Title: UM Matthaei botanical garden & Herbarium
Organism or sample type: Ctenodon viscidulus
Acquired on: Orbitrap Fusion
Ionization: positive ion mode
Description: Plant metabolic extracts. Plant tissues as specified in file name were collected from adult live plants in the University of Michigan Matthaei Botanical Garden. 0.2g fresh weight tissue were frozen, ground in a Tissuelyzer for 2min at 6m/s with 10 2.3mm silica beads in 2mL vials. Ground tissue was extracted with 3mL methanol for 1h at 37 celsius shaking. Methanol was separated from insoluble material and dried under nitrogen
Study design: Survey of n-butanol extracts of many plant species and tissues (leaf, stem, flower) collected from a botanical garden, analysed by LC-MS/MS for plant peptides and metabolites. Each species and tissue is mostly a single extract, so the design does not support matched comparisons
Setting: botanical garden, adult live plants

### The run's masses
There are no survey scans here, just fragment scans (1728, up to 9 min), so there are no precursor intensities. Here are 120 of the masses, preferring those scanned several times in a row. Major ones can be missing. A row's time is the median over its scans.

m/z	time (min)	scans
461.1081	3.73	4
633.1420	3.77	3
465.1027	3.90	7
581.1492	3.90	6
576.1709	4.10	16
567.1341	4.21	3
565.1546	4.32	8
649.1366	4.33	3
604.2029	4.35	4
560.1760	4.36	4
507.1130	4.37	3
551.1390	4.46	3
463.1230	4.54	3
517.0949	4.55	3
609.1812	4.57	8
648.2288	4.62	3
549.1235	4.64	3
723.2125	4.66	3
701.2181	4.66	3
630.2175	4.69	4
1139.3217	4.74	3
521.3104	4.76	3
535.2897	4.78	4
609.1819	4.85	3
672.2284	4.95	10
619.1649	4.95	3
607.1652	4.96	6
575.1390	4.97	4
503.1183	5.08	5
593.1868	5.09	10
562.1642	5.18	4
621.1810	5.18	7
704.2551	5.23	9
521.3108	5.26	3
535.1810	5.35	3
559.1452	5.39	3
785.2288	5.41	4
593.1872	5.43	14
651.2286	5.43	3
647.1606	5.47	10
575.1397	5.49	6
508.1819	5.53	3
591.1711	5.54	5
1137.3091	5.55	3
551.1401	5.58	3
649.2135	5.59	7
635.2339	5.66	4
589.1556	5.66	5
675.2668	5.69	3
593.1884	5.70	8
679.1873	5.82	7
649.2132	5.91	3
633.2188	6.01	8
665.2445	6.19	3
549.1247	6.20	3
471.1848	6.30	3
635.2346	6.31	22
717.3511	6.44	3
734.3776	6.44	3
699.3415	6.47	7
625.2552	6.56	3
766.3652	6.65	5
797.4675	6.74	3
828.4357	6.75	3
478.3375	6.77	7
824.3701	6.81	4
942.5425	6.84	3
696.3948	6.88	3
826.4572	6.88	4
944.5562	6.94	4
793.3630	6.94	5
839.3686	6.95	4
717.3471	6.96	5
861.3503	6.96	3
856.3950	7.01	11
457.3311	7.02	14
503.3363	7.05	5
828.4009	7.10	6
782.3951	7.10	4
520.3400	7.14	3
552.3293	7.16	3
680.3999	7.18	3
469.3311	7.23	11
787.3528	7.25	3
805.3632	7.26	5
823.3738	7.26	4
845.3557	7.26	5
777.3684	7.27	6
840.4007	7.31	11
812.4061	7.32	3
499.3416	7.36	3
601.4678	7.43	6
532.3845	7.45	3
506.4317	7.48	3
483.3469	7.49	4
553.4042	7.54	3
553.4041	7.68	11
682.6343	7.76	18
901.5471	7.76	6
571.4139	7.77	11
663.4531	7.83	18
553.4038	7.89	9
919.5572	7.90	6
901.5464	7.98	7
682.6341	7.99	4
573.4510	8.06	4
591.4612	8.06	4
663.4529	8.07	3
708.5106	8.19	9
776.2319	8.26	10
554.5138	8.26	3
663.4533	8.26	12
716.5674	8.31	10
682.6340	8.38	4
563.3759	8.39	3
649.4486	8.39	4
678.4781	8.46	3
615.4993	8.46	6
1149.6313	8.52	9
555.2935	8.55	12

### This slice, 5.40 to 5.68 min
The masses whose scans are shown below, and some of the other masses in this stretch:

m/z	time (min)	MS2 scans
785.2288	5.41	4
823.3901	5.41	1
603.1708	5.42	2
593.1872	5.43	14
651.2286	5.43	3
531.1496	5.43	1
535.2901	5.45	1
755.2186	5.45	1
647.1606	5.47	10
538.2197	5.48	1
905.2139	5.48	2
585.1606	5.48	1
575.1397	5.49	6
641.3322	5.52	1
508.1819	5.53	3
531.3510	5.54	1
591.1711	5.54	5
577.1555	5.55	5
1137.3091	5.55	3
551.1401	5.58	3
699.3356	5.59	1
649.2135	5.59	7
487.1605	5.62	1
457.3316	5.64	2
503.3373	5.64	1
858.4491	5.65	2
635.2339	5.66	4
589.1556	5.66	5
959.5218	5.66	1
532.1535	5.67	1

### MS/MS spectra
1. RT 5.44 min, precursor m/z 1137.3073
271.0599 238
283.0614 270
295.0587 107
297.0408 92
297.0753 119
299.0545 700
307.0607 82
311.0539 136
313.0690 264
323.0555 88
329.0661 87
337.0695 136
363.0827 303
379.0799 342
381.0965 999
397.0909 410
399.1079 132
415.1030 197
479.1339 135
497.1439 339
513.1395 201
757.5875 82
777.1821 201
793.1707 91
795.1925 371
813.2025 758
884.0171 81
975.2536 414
Precursor loses C6H10O5 to 975.2536, C12H20O10 to 813.2025. Formula: undetermined. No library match.

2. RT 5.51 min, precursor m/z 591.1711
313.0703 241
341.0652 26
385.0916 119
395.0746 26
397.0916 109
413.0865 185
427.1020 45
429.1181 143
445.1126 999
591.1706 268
Likely formula C28H30O14 ([M+H]+, ion C28H31O14+).
Annotated peaks:
m/z 313.0703 C17H13O6+
m/z 385.0916 C20H17O8+
m/z 397.0916 C21H17O8+
m/z 413.0865 C21H17O9+
m/z 427.1020 C22H19O9+
m/z 429.1181 C22H21O9+
m/z 445.1126 C22H21O10+
m/z 591.1706 precursor

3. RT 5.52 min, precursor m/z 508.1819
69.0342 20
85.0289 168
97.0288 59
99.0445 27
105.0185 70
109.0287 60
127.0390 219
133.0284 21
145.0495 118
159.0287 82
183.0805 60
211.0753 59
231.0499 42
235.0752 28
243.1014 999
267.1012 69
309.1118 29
Likely formula C24H26O11 ([M+NH4]+, ion C24H30NO11+).
Annotated peaks:
m/z 85.0289 C4H5O2+
m/z 97.0288 C5H5O2+
m/z 105.0185 C3H5O4+
m/z 109.0287 C6H5O2+
m/z 127.0390 C6H7O3+
m/z 145.0495 C6H9O4+
m/z 159.0287 C6H7O5+
m/z 183.0805 C13H11O+
m/z 211.0753 C14H11O2+
m/z 231.0499 C9H11O7+
m/z 243.1014 C15H15O3+
m/z 267.1012 C17H15O3+

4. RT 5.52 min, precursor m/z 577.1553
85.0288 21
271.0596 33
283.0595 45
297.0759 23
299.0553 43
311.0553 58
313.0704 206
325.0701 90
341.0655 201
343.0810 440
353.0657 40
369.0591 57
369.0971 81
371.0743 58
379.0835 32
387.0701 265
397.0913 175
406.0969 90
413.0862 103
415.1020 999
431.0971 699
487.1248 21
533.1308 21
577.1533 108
Ion formula C27H29O14+; adduct and structure open. Class: Flavonoids.
Annotated peaks:
m/z 283.0595 C16H11O5+
m/z 299.0553 C16H11O6+
m/z 311.0553 C17H11O6+
m/z 313.0704 C17H13O6+
m/z 325.0701 C18H13O6+
m/z 341.0655 C18H13O7+
m/z 343.0810 C18H15O7+
m/z 369.0591 C19H13O8+
m/z 369.0971 C20H17O7+
m/z 387.0701 C19H15O9+
m/z 397.0913 C21H17O8+
m/z 413.0862 C21H17O9+
m/z 415.1020 C21H19O9+
m/z 431.0971 C21H19O10+
m/z 577.1533 precursor

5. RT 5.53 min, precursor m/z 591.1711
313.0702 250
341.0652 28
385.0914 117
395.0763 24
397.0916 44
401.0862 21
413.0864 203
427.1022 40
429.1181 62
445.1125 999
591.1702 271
Likely formula C28H30O14 ([M+H]+, ion C28H31O14+). Class: Flavonoids.
Annotated peaks:
m/z 313.0702 C17H13O6+
m/z 385.0914 C20H17O8+
m/z 397.0916 C21H17O8+
m/z 413.0864 C21H17O9+
m/z 429.1181 C22H21O9+
m/z 445.1125 C22H21O10+
m/z 591.1702 precursor

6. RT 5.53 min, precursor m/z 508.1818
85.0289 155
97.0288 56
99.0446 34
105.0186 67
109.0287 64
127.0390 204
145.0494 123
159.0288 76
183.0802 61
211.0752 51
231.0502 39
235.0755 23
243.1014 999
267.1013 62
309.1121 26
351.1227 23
Likely formula C24H26O11 ([M+NH4]+, ion C24H30NO11+).
Annotated peaks:
m/z 85.0289 C4H5O2+
m/z 97.0288 C5H5O2+
m/z 105.0186 C3H5O4+
m/z 109.0287 C6H5O2+
m/z 127.0390 C6H7O3+
m/z 145.0494 C6H9O4+
m/z 159.0288 C6H7O5+
m/z 183.0802 C13H11O+
m/z 211.0752 C14H11O2+
m/z 243.1014 C15H15O3+
m/z 267.1013 C17H15O3+

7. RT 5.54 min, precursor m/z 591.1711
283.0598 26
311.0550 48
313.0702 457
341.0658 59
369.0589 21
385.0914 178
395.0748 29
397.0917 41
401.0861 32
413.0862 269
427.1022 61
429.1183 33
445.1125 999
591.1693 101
Likely formula C28H30O14 ([M+H]+, ion C28H31O14+).
Annotated peaks:
m/z 311.0550 C17H11O6+
m/z 313.0702 C17H13O6+
m/z 341.0658 C18H13O7+
m/z 385.0914 C20H17O8+
m/z 397.0917 C21H17O8+
m/z 413.0862 C21H17O9+
m/z 427.1022 C22H19O9+
m/z 445.1125 C22H21O10+
m/z 591.1693 precursor

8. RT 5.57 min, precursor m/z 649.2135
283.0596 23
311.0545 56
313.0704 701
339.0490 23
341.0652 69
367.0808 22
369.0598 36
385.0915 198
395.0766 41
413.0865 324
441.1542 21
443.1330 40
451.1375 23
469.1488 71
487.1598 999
Likely formula C31H36O15 ([M+H]+, ion C31H37O15+).
Annotated peaks:
m/z 311.0545 C17H11O6+
m/z 313.0704 C17H13O6+
m/z 341.0652 C18H13O7+
m/z 385.0915 C20H17O8+
m/z 395.0766 C21H15O8+
m/z 413.0865 C21H17O9+
m/z 443.1330 C23H23O9+
m/z 469.1488 C25H25O9+
m/z 487.1598 C25H27O10+

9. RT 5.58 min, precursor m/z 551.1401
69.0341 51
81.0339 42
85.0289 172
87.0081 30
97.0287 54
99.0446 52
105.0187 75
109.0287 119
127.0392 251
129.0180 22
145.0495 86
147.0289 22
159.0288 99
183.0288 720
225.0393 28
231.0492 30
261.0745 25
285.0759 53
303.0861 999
Likely formula C25H26O14 ([M+H]+, ion C25H27O14+). Class: Flavonoids.
Annotated peaks:
m/z 69.0341 C4H5O+
m/z 81.0339 C5H5O+
m/z 85.0289 C4H5O2+
m/z 97.0287 C5H5O2+
m/z 99.0446 C5H7O2+
m/z 105.0187 C3H5O4+
m/z 109.0287 C6H5O2+
m/z 127.0392 C6H7O3+
m/z 145.0495 C6H9O4+
m/z 159.0288 C6H7O5+
m/z 183.0288 C8H7O5+
m/z 285.0759 C16H13O5+
m/z 303.0861 C16H15O6+

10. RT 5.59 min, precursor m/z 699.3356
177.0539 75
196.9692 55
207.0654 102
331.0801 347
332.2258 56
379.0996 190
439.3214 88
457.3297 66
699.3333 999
Ion formula probably C36H52NaO12+.
Annotated peaks:
m/z 177.0539 C10H9O3+
m/z 207.0654 C11H11O4+
m/z 379.0996 C16H20NaO9+
m/z 439.3214 C29H43O3+
m/z 699.3333 precursor

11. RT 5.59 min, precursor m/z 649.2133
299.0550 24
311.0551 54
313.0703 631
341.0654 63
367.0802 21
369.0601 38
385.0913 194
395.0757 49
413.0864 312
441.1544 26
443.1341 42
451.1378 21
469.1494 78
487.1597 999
Likely formula C31H36O15 ([M+H]+, ion C31H37O15+).
Annotated peaks:
m/z 311.0551 C17H11O6+
m/z 313.0703 C17H13O6+
m/z 341.0654 C18H13O7+
m/z 385.0913 C20H17O8+
m/z 395.0757 C21H15O8+
m/z 413.0864 C21H17O9+
m/z 443.1341 C23H23O9+
m/z 469.1494 C25H25O9+
m/z 487.1597 C25H27O10+

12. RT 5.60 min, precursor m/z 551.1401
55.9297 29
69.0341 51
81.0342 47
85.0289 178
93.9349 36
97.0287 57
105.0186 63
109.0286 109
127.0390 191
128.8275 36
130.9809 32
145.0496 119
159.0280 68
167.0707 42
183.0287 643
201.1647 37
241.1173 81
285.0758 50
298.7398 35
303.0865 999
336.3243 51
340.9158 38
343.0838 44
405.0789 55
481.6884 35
Likely formula C25H26O14 ([M+H]+, ion C25H27O14+). Class: Flavonoids.
Annotated peaks:
m/z 69.0341 C4H5O+
m/z 81.0342 C5H5O+
m/z 85.0289 C4H5O2+
m/z 97.0287 C5H5O2+
m/z 105.0186 C3H5O4+
m/z 109.0286 C6H5O2+
m/z 127.0390 C6H7O3+
m/z 145.0496 C6H9O4+
m/z 159.0280 C6H7O5+
m/z 167.0707 C9H11O3+
m/z 183.0287 C8H7O5+
m/z 285.0758 C16H13O5+
m/z 303.0865 C16H15O6+

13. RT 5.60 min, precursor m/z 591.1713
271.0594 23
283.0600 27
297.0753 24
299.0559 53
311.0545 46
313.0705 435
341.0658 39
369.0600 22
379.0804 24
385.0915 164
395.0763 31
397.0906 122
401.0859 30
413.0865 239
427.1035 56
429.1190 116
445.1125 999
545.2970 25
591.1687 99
Likely formula C28H30O14 ([M+H]+, ion C28H31O14+). Class: Flavonoids.
Annotated peaks:
m/z 299.0559 C16H11O6+
m/z 311.0545 C17H11O6+
m/z 313.0705 C17H13O6+
m/z 385.0915 C20H17O8+
m/z 397.0906 C21H17O8+
m/z 413.0865 C21H17O9+
m/z 427.1035 C22H19O9+
m/z 429.1190 C22H21O9+
m/z 445.1125 C22H21O10+
m/z 591.1687 precursor

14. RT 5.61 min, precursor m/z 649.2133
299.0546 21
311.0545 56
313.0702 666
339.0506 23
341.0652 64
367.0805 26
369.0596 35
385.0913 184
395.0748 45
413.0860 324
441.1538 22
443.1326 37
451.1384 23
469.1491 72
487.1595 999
Likely formula C31H36O15 ([M+H]+, ion C31H37O15+).
Annotated peaks:
m/z 311.0545 C17H11O6+
m/z 313.0702 C17H13O6+
m/z 341.0652 C18H13O7+
m/z 385.0913 C20H17O8+
m/z 395.0748 C21H15O8+
m/z 413.0860 C21H17O9+
m/z 469.1491 C25H25O9+
m/z 487.1595 C25H27O10+

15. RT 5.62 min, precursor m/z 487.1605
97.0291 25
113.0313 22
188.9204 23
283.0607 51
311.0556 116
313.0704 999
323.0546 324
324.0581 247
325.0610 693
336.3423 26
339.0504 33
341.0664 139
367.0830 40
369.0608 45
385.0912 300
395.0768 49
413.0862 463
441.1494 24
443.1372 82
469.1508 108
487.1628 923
Ion formula probably C25H27O10+.
Annotated peaks:
m/z 283.0607 C16H11O5+
m/z 311.0556 C17H11O6+
m/z 313.0704 C17H13O6+
m/z 323.0546 C18H11O6+
m/z 341.0664 C18H13O7+
m/z 369.0608 C19H13O8+
m/z 385.0912 C20H17O8+
m/z 413.0862 C21H17O9+
m/z 469.1508 C25H25O9+
m/z 487.1628 precursor

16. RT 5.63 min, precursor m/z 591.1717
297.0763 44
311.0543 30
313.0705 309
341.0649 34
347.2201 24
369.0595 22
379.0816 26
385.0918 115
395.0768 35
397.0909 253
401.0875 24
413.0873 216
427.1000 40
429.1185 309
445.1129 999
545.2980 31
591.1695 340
Likely formula C28H30O14 ([M+H]+, ion C28H31O14+).
Annotated peaks:
m/z 297.0763 C17H13O5+
m/z 313.0705 C17H13O6+
m/z 385.0918 C20H17O8+
m/z 397.0909 C21H17O8+
m/z 413.0873 C21H17O9+
m/z 429.1185 C22H21O9+
m/z 445.1129 C22H21O10+
m/z 591.1695 precursor

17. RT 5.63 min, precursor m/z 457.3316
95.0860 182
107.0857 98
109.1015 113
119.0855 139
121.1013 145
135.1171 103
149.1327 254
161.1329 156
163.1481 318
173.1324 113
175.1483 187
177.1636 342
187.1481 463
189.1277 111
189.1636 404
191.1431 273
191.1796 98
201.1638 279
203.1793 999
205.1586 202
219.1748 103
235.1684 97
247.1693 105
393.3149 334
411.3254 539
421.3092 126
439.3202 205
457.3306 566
Level 3: related to the [M+H]+ ion of Maslinic acid, CC1(C)CCC2(C(=O)O)CCC3(C)C(=CCC4C5(C)CC(O)C(O)C(C)(C)C5CCC43C)C2C1, with -CH4 (-16.0313 Da). So [M+H]+ of C29H44O4. Treat the relationship as a lead only.
Annotated peaks:
m/z 95.0860 C7H11+
m/z 107.0857 C8H11+
m/z 109.1015 C8H13+
m/z 119.0855 C9H11+
m/z 121.1013 C9H13+
m/z 135.1171 C10H15+
m/z 149.1327 C11H17+
m/z 161.1329 C12H17+
m/z 163.1481 C12H19+
m/z 173.1324 C13H17+
m/z 175.1483 C13H19+
m/z 177.1636 C13H21+
m/z 187.1481 C14H19+
m/z 189.1277 C13H17O+
m/z 189.1636 C14H21+
m/z 191.1431 C13H19O+
m/z 191.1796 C14H23+
m/z 201.1638 C15H21+
m/z 203.1793 C15H23+
m/z 205.1586 C14H21O+
m/z 219.1748 C15H23O+
m/z 393.3149 C28H41O+
m/z 411.3254 C28H43O2+
m/z 421.3092 C29H41O2+
m/z 457.3306 precursor

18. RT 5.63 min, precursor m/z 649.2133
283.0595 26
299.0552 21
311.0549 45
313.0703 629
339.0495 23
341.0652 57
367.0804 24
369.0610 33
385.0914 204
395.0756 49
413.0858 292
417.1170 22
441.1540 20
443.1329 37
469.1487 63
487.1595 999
Likely formula C31H36O15 ([M+H]+, ion C31H37O15+).
Annotated peaks:
m/z 311.0549 C17H11O6+
m/z 313.0703 C17H13O6+
m/z 341.0652 C18H13O7+
m/z 385.0914 C20H17O8+
m/z 395.0756 C21H15O8+
m/z 413.0858 C21H17O9+
m/z 469.1487 C25H25O9+
m/z 487.1595 C25H27O10+

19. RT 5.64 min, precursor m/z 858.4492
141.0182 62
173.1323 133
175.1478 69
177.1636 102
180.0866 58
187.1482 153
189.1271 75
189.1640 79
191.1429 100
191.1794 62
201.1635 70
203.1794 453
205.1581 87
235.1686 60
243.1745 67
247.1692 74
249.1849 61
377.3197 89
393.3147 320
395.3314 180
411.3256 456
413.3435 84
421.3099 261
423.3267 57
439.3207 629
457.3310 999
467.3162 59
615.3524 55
Tentatively CC1(C)CCC2(C(=O)OC3OC(CO)C(O)C(O)C3O)CCC3(C)C(=CCC4C5(C)CC(O)C(OC6OC(C(=O)O)C(O)C(O)C6O)C(C)(C(=O)O)C5CCC43C)C2C1 or a related isomer (C42H64O17, [M+NH4]+).
Annotated peaks:
m/z 141.0182 C6H5O4+
m/z 173.1323 C13H17+
m/z 175.1478 C13H19+
m/z 177.1636 C13H21+
m/z 180.0866 C6H14NO5+
m/z 187.1482 C14H19+
m/z 189.1271 C13H17O+
m/z 189.1640 C14H21+
m/z 191.1429 C13H19O+
m/z 191.1794 C14H23+
m/z 201.1635 C15H21+
m/z 203.1794 C15H23+
m/z 205.1581 C14H21O+
m/z 235.1686 C15H23O2+
m/z 243.1745 C17H23O+
m/z 247.1692 C16H23O2+
m/z 249.1849 C16H25O2+
m/z 377.3197 C28H41+
m/z 393.3147 C28H41O+
m/z 395.3314 C28H43O+
m/z 411.3256 C28H43O2+
m/z 413.3435 C28H45O2+
m/z 421.3099 C29H41O2+
m/z 423.3267 C29H43O2+
m/z 439.3207 C29H43O3+
m/z 457.3310 C29H45O4+
m/z 467.3162 C30H43O4+
m/z 615.3524 C35H51O9+

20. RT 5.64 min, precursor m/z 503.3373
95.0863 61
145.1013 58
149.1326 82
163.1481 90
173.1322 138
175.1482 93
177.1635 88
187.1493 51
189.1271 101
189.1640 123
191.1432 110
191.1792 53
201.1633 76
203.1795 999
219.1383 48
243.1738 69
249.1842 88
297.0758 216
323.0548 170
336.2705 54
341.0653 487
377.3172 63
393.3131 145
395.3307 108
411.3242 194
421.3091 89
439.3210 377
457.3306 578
[M+H]+ of C30H46O6; probably Medicagenic acid, CC1(C)CCC2(C(=O)O)CCC3(C)C(=CCC4C5(C)CC(O)C(O)C(C)(C(=O)O)C5CCC43C)C2C1 or a near isomer.
Annotated peaks:
m/z 95.0863 C7H11+
m/z 145.1013 C11H13+
m/z 149.1326 C11H17+
m/z 163.1481 C12H19+
m/z 173.1322 C13H17+
m/z 175.1482 C13H19+
m/z 177.1635 C13H21+
m/z 189.1271 C13H17O+
m/z 189.1640 C14H21+
m/z 191.1432 C13H19O+
m/z 191.1792 C14H23+
m/z 201.1633 C15H21+
m/z 203.1795 C15H23+
m/z 219.1383 C14H19O2+
m/z 243.1738 C17H23O+
m/z 249.1842 C16H25O2+
m/z 395.3307 C28H43O+
m/z 411.3242 C28H43O2+
m/z 421.3091 C29H41O2+
m/z 439.3210 C29H43O3+
m/z 457.3306 C29H45O4+
Possible structures for C30H46O6 [M+H]+ (probability):
Medicagenic acid, CC1(C)CCC2(C(=O)O)CCC3(C)C(=CCC4C5(C)CC(O)C(O)C(C)(C(=O)O)C5CCC43C)C2C1: 41%
none of these: 59%

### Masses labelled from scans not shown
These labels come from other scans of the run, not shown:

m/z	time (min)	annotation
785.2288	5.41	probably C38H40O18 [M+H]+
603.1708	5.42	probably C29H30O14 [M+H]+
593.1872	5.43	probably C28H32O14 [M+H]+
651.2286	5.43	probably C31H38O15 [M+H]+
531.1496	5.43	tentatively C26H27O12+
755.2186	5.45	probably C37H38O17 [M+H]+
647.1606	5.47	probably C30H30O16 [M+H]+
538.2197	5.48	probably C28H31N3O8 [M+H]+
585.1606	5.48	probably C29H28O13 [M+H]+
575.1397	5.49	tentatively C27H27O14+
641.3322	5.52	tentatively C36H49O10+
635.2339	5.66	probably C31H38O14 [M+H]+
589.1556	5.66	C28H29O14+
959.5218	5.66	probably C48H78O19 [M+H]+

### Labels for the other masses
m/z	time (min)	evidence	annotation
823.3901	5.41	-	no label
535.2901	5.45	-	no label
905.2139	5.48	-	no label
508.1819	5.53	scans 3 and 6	probably C24H26O11 [M+NH4]+
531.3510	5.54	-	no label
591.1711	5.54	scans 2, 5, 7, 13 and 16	probably C28H30O14 [M+H]+
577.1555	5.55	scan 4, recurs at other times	C27H29O14+ (perhaps background, or a peak's tail)
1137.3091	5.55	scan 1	no label
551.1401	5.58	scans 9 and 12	probably C25H26O14 [M+H]+
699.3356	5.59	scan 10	tentatively C36H52NaO12+
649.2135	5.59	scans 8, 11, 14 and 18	probably C31H36O15 [M+H]+
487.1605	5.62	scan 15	tentatively C25H27O10+
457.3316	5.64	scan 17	probably C29H44O4 [M+H]+
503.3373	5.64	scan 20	likely Medicagenic acid or an isomer, C30H46O6 [M+H]+
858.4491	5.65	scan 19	tentatively CC1(C)CCC2(C(=O)OC3OC(CO)C(O)C(O)C3O)CCC3(C)C(=CCC4C5(C)CC(O)C(OC6OC(C(=O)O)C(O)C(O)C6O)C(C)(C(=O)O)C5CCC43C)C2C1 or an isomer, C42H64O17 [M+NH4]+
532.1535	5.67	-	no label